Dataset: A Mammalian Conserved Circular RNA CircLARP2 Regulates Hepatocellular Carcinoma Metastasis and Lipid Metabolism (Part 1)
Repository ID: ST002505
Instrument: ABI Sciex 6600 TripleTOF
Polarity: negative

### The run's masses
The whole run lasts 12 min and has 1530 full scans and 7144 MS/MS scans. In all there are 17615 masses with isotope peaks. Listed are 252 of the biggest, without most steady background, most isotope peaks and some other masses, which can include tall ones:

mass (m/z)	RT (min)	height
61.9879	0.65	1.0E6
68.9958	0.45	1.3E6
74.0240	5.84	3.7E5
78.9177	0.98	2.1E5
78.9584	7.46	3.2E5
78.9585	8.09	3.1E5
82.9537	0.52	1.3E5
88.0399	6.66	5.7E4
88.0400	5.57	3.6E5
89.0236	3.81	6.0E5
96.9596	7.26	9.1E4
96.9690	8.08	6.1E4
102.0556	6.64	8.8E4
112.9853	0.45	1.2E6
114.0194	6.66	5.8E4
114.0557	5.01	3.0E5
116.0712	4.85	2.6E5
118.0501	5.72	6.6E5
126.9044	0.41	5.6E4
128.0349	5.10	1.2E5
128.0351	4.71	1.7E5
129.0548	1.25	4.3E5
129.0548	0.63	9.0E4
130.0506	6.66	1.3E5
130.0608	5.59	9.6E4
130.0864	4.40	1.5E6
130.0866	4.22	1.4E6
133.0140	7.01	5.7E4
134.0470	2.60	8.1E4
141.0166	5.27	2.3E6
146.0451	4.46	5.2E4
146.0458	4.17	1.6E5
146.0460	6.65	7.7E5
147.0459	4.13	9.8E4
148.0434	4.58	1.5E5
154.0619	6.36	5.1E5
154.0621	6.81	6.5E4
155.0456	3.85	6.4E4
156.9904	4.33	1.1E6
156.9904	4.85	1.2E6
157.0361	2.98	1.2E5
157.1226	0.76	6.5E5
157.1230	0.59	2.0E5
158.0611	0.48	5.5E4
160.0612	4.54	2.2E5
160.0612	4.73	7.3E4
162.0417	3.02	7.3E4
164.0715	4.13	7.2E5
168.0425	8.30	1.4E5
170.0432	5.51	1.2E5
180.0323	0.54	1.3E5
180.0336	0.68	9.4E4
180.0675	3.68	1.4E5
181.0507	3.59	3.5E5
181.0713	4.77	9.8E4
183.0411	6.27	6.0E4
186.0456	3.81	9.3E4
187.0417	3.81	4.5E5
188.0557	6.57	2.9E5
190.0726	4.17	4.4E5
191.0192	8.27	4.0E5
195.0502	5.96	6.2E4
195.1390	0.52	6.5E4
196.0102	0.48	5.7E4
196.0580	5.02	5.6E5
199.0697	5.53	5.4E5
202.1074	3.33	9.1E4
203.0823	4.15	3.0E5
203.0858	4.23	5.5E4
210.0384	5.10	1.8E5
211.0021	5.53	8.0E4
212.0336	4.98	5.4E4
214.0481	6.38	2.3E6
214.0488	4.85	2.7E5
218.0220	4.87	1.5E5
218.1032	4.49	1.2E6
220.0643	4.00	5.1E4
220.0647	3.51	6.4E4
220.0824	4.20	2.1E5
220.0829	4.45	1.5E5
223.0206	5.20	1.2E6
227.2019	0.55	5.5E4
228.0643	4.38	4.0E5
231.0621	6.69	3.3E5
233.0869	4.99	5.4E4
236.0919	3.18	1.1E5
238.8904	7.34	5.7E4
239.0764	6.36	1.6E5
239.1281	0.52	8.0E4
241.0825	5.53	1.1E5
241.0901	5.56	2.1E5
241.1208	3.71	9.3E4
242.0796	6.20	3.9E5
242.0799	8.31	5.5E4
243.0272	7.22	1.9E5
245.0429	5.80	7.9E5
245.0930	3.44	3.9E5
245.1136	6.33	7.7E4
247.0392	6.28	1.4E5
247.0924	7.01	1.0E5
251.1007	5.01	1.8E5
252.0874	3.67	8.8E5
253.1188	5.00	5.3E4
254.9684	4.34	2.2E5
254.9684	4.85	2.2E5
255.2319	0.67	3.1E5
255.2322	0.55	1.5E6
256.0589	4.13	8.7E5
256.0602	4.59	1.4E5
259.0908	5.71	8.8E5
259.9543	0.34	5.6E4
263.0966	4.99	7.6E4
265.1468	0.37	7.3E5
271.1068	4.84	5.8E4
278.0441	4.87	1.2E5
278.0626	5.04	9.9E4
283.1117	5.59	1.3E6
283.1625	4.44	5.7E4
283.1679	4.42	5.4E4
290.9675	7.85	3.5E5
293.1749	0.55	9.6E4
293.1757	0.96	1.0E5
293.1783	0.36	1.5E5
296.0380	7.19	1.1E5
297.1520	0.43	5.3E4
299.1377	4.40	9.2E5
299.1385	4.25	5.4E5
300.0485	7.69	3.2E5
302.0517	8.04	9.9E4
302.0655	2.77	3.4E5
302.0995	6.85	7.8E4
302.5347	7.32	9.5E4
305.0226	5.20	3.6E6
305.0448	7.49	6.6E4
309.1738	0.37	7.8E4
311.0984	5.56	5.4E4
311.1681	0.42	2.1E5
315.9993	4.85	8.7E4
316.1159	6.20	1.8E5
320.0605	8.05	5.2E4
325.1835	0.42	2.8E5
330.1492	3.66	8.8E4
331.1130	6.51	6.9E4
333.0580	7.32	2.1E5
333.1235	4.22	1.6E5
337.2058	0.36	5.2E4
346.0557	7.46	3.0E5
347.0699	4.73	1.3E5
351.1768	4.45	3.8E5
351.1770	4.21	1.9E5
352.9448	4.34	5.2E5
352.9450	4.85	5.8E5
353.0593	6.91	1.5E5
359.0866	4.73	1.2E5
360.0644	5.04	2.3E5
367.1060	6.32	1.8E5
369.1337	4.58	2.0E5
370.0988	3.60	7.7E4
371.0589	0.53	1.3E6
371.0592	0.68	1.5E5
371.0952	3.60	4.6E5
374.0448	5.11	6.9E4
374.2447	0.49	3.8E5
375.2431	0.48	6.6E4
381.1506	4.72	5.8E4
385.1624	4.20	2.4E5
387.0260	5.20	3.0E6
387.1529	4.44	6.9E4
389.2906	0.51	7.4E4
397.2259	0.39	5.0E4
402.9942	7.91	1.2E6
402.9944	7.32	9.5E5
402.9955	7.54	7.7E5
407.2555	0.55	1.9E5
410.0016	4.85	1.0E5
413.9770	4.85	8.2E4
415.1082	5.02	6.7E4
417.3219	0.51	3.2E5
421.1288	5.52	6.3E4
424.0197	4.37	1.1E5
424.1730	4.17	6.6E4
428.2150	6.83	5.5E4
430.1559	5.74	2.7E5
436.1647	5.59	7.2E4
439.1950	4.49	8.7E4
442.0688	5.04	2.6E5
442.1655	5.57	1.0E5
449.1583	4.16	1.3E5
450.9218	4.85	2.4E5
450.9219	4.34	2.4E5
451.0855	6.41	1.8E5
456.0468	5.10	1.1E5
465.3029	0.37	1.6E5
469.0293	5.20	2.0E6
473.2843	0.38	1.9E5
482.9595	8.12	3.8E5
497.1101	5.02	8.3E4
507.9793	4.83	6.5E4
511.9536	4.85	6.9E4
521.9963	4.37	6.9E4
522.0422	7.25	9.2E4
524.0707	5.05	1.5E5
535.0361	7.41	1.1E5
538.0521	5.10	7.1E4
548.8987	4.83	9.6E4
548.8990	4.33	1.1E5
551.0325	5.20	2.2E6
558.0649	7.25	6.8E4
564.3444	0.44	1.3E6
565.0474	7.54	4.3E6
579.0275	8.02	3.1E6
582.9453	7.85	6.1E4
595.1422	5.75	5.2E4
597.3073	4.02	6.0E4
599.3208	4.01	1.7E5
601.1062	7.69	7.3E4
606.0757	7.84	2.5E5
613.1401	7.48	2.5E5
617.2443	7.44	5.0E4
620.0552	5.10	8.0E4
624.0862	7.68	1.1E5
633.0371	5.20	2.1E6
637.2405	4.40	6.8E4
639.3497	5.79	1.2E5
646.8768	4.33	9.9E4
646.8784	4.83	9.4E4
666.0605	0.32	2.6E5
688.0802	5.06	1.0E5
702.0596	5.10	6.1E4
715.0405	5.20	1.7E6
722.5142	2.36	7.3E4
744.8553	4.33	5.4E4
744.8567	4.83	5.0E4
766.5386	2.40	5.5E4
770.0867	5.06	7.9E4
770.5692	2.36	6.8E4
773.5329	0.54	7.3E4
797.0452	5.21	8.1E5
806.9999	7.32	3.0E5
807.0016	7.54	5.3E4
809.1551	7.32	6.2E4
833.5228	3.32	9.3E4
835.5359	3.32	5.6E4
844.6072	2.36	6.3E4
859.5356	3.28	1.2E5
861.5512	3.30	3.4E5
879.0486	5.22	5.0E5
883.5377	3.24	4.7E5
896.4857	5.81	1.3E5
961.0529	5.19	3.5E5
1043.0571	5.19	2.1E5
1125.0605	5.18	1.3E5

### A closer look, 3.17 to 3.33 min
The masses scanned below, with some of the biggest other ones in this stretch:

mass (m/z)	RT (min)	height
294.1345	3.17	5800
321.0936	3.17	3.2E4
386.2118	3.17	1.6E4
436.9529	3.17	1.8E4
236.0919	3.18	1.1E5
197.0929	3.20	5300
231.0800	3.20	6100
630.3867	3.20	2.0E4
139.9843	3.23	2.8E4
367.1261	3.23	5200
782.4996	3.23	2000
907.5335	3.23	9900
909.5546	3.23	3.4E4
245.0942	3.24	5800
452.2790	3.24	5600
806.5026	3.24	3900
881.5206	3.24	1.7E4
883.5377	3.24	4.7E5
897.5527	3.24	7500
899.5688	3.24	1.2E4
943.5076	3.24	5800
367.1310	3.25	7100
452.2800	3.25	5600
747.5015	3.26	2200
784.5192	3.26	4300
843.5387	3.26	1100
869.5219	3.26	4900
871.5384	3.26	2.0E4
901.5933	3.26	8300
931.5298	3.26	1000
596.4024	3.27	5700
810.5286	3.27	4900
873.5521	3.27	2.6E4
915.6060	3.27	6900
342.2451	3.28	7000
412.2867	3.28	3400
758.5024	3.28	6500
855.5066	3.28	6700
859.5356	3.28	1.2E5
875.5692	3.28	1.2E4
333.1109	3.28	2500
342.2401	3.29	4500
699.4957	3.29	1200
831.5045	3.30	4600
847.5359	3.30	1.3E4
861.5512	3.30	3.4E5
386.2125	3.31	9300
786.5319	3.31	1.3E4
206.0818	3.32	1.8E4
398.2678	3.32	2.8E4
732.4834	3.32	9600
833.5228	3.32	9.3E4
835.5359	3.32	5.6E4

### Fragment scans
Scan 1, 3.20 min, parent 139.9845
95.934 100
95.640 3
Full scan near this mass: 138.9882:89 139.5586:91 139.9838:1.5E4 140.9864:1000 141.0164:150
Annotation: Tentatively [hydroxysulfonothioyl(methyl)amino]methane, CN(C)S(=O)(O)=S (C2H7NO2S2, [M-H]-).
Chance of each structure for C2H7NO2S2 [M-H]-:
- [hydroxysulfonothioyl(methyl)amino]methane, CN(C)S(=O)(O)=S, p=0.51
- Thiotaurine, NCCS(=O)(O)=S, p=0.12
- (hydroxysulfonothioylamino)ethane, CCNS(=O)(O)=S, p=0.04
- other, p=0.33

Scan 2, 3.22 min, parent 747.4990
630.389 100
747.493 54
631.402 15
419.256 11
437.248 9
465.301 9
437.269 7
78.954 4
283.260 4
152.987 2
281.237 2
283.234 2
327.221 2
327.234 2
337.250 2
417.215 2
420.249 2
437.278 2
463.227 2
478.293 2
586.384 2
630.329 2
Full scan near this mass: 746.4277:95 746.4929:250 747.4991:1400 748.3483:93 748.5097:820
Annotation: Ion formula probably C43H72O8P-. This scan alone may not settle the call.

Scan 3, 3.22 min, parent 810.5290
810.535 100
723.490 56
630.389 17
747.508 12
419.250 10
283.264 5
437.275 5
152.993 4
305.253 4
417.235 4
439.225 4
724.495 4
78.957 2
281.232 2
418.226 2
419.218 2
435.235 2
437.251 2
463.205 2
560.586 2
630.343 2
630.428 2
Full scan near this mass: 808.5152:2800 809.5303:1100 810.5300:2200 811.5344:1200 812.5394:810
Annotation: The ion is C44H77NO10P-.

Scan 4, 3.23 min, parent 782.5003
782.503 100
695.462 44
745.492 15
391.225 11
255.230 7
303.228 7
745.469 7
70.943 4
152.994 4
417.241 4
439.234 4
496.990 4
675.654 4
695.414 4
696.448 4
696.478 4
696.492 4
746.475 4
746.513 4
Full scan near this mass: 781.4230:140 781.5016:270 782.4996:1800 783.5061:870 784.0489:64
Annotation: Assigned product ions: 696.492 C39H71NO7P-, 695.462 C39H68O8P-. Likely formula C42H74NO10P ([M-H]-, ion C42H73NO10P-). Class: Glycerophospholipids.

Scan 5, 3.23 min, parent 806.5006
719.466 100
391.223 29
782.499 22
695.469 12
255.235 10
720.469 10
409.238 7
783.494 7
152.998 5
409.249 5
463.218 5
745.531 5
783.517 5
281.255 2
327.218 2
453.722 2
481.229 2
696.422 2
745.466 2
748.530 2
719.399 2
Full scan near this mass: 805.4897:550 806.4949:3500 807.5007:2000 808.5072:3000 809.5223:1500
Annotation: The ion is C44H73NO10P-. Class: Glycerophospholipids.

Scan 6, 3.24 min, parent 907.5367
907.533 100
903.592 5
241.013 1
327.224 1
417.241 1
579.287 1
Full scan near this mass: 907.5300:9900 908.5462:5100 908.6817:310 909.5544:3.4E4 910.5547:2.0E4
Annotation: Ion formula probably C49H80O13P-.

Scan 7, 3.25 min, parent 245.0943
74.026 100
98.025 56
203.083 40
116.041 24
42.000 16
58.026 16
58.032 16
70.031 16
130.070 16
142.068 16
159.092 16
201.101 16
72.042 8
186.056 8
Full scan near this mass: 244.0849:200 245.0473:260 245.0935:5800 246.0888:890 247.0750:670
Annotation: Fragment formulas: 203.083 C11H11N2O2-, 98.025 C4H4NO2-, 74.026 C2H4NO2-, 42.000 CNO-. Tentative: N-Acetyltryptophan (C13H14N2O3, [M-H]-), CC(O)=NC(Cc1c[nH]c2ccccc12)C(=O)O, or a close isomer. (Organic acids and derivatives > Carboxylic acids and derivatives)

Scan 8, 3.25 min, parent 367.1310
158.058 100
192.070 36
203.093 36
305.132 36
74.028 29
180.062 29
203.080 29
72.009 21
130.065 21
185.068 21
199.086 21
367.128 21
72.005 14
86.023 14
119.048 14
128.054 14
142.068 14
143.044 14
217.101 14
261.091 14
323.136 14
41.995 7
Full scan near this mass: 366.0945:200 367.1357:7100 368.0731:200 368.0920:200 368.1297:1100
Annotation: Assigned product ions: 217.101 C17H13-, 130.065 C9H8N-, 72.009 C2H2NO2-. Likely formula C20H20N2O5 ([M-H]-, ion C20H19N2O5-).

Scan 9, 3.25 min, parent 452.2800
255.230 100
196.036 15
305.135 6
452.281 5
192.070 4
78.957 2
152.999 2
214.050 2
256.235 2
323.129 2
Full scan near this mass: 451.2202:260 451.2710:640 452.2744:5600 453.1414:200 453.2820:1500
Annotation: lysophosphatidylethanolamine; LPE 16:0; C21H44NO7P; [M-H]-.

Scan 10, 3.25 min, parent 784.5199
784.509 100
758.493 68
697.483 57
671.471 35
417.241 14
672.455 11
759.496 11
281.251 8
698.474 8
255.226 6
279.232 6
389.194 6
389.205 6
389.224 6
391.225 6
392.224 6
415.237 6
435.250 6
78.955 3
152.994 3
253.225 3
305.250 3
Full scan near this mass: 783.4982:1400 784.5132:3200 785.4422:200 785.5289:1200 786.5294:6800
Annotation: Tentatively the lipid PS 36:3 (C42H76NO10P, [M-H]-). This scan alone may not settle the call.

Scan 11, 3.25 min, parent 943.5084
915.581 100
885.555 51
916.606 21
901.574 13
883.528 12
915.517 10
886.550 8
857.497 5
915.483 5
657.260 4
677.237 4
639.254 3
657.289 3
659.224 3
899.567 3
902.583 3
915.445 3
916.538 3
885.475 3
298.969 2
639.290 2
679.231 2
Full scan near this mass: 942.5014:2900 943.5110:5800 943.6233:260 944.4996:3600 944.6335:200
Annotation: Ion formula probably C49H81ClO13P-. This ion alone may not settle the call.

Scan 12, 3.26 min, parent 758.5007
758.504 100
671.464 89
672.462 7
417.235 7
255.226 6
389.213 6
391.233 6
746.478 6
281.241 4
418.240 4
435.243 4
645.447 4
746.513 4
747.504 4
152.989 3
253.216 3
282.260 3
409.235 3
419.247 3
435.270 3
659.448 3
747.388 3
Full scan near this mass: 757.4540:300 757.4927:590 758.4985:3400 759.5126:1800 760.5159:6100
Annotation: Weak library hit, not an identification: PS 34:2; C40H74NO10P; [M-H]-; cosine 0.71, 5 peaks. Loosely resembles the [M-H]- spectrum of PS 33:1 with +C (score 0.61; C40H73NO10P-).

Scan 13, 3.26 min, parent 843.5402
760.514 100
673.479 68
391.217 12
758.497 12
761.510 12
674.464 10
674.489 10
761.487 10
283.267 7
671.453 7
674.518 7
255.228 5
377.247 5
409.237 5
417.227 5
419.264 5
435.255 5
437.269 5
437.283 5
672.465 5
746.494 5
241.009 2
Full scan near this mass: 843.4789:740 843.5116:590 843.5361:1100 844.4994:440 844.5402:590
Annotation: Peaks explained: 761.510 C44H74O8P-, 671.453 C33H68O11P-. Ion formula probably C45H80O12P-. The spectrum may be mixed.

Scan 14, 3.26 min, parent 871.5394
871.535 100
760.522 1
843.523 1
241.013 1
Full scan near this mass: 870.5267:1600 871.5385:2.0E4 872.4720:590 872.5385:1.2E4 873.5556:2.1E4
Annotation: Likely formula C46H81O13P ([M-H]-, ion C46H80O13P-). This scan alone may not settle the call.

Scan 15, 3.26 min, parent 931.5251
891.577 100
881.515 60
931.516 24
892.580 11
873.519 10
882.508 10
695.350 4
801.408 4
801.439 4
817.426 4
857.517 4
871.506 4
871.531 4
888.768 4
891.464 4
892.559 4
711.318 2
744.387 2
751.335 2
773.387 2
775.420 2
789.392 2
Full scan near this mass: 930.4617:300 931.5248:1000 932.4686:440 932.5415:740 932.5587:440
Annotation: Ion formula probably C49H81NaO13P-. This ion alone may not settle the call.

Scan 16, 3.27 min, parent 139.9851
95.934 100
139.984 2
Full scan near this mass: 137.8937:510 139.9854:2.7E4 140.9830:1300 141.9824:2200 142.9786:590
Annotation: Tentatively [hydroxysulfonothioyl(methyl)amino]methane, CN(C)S(=O)(O)=S (C2H7NO2S2, [M-H]-).
Chance of each structure for C2H7NO2S2 [M-H]-:
- [hydroxysulfonothioyl(methyl)amino]methane, CN(C)S(=O)(O)=S, p=0.51
- Thiotaurine, NCCS(=O)(O)=S, p=0.12
- (hydroxysulfonothioylamino)ethane, CCNS(=O)(O)=S, p=0.04
- other, p=0.33

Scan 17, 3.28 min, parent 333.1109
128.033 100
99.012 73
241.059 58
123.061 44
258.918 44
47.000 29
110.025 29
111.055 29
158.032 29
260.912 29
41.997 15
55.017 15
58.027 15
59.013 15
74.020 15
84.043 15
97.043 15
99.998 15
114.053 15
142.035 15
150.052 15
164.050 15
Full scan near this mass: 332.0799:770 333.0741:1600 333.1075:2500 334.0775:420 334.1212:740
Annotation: Low-mass fragments fit 110.025 C5H4NO2-, 59.013 C2H3O2-.

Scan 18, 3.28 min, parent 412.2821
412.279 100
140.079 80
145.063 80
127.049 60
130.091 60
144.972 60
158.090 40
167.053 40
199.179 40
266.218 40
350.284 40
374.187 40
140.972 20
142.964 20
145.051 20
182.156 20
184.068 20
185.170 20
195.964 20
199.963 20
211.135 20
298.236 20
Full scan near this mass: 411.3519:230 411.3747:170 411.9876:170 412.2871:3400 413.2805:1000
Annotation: Ion formula probably C21H38N3O5-. This scan alone may not settle the call.

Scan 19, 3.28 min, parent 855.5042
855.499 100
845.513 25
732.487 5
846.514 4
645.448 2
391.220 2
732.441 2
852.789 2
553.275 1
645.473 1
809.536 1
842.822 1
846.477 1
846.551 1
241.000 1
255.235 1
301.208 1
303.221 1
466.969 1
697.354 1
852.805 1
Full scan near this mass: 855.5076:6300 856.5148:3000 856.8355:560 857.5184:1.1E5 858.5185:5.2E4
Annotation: Ion formula probably C45H76O13P-. This scan alone may not settle the call.

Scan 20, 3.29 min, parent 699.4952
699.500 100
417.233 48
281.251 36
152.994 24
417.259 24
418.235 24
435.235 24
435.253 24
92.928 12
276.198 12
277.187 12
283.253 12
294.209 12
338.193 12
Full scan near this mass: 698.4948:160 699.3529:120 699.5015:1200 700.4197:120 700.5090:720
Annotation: Fragments: 435.253 C21H40O7P-, 417.259 C18H42O8P-. The fragments point to phosphatidic acid: PA 18:1_18:1, C39H73O8P, [M-H]-.

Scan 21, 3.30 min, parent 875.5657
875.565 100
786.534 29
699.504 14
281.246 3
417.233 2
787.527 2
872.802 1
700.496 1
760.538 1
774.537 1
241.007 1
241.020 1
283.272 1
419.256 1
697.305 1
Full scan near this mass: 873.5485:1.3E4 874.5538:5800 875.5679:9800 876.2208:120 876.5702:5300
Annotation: Peaks explained: 699.504 C39H71O10-, 281.246 C18H33O2-. Likely formula C46H85O13P ([M-H]-, ion C46H84O13P-). Class: Glycerophospholipids.
Chance of each structure for C46H85O13P [M-H]-:
- CCCCCCCCC=CCCCCCCCC(=O)OCC(COP(=O)(O)OCC(O)C(O)C(O)C(O)C(C)=O)OC(=O)CCCCCCCC=CCCCCCCCC, p=0.09
- other, p=0.91

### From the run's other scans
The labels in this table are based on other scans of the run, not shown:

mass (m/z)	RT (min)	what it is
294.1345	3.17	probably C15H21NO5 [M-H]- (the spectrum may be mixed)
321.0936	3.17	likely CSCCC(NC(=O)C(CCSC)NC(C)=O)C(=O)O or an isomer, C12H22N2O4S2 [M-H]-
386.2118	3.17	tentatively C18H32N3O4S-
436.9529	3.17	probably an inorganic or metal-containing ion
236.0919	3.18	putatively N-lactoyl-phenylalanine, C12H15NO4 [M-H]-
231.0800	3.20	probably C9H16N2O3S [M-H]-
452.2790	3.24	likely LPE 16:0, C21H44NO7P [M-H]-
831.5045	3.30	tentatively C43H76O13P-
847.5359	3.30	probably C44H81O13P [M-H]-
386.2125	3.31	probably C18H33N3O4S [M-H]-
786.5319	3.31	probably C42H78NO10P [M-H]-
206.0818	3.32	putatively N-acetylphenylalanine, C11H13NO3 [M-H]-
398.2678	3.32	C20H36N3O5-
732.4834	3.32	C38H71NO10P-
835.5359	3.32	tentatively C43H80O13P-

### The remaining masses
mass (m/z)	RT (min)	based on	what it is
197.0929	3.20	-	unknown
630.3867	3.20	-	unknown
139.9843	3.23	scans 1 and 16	tentatively [hydroxysulfonothioyl(methyl)amino]methane, C2H7NO2S2 [M-H]-
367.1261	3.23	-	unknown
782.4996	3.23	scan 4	probably C42H74NO10P [M-H]-
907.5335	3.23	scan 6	tentatively C49H80O13P-
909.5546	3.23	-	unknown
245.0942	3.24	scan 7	tentatively N-Acetyltryptophan or an isomer, C13H14N2O3 [M-H]-
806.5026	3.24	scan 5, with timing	C44H73NO10P-, though it may just be [M+Na-2H]- of the molecule that gives 784.5192 (tentatively PS 36:3)
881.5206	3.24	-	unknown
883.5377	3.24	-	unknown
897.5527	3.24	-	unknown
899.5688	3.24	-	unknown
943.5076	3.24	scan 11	tentatively C49H81ClO13P-
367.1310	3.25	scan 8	probably C20H20N2O5 [M-H]-
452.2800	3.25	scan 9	LPE 16:0, C21H44NO7P [M-H]-
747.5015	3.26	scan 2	tentatively C43H72O8P-
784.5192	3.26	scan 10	tentatively PS 36:3, C42H76NO10P [M-H]-
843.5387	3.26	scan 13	tentatively C45H80O12P- (the spectrum may be mixed)
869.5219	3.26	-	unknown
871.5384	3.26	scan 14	probably C46H81O13P [M-H]-
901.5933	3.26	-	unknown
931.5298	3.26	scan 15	tentatively C49H81NaO13P-
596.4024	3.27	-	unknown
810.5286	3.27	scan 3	probably C44H77NO10P-
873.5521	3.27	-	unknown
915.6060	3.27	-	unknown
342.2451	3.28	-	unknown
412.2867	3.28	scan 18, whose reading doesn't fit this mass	unknown
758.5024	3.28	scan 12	unknown
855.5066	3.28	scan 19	tentatively C45H76O13P-
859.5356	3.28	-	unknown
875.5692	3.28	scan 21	probably C46H85O13P [M-H]-
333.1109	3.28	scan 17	unknown
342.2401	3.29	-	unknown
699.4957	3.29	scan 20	PA 18:1_18:1, C39H73O8P [M-H]-
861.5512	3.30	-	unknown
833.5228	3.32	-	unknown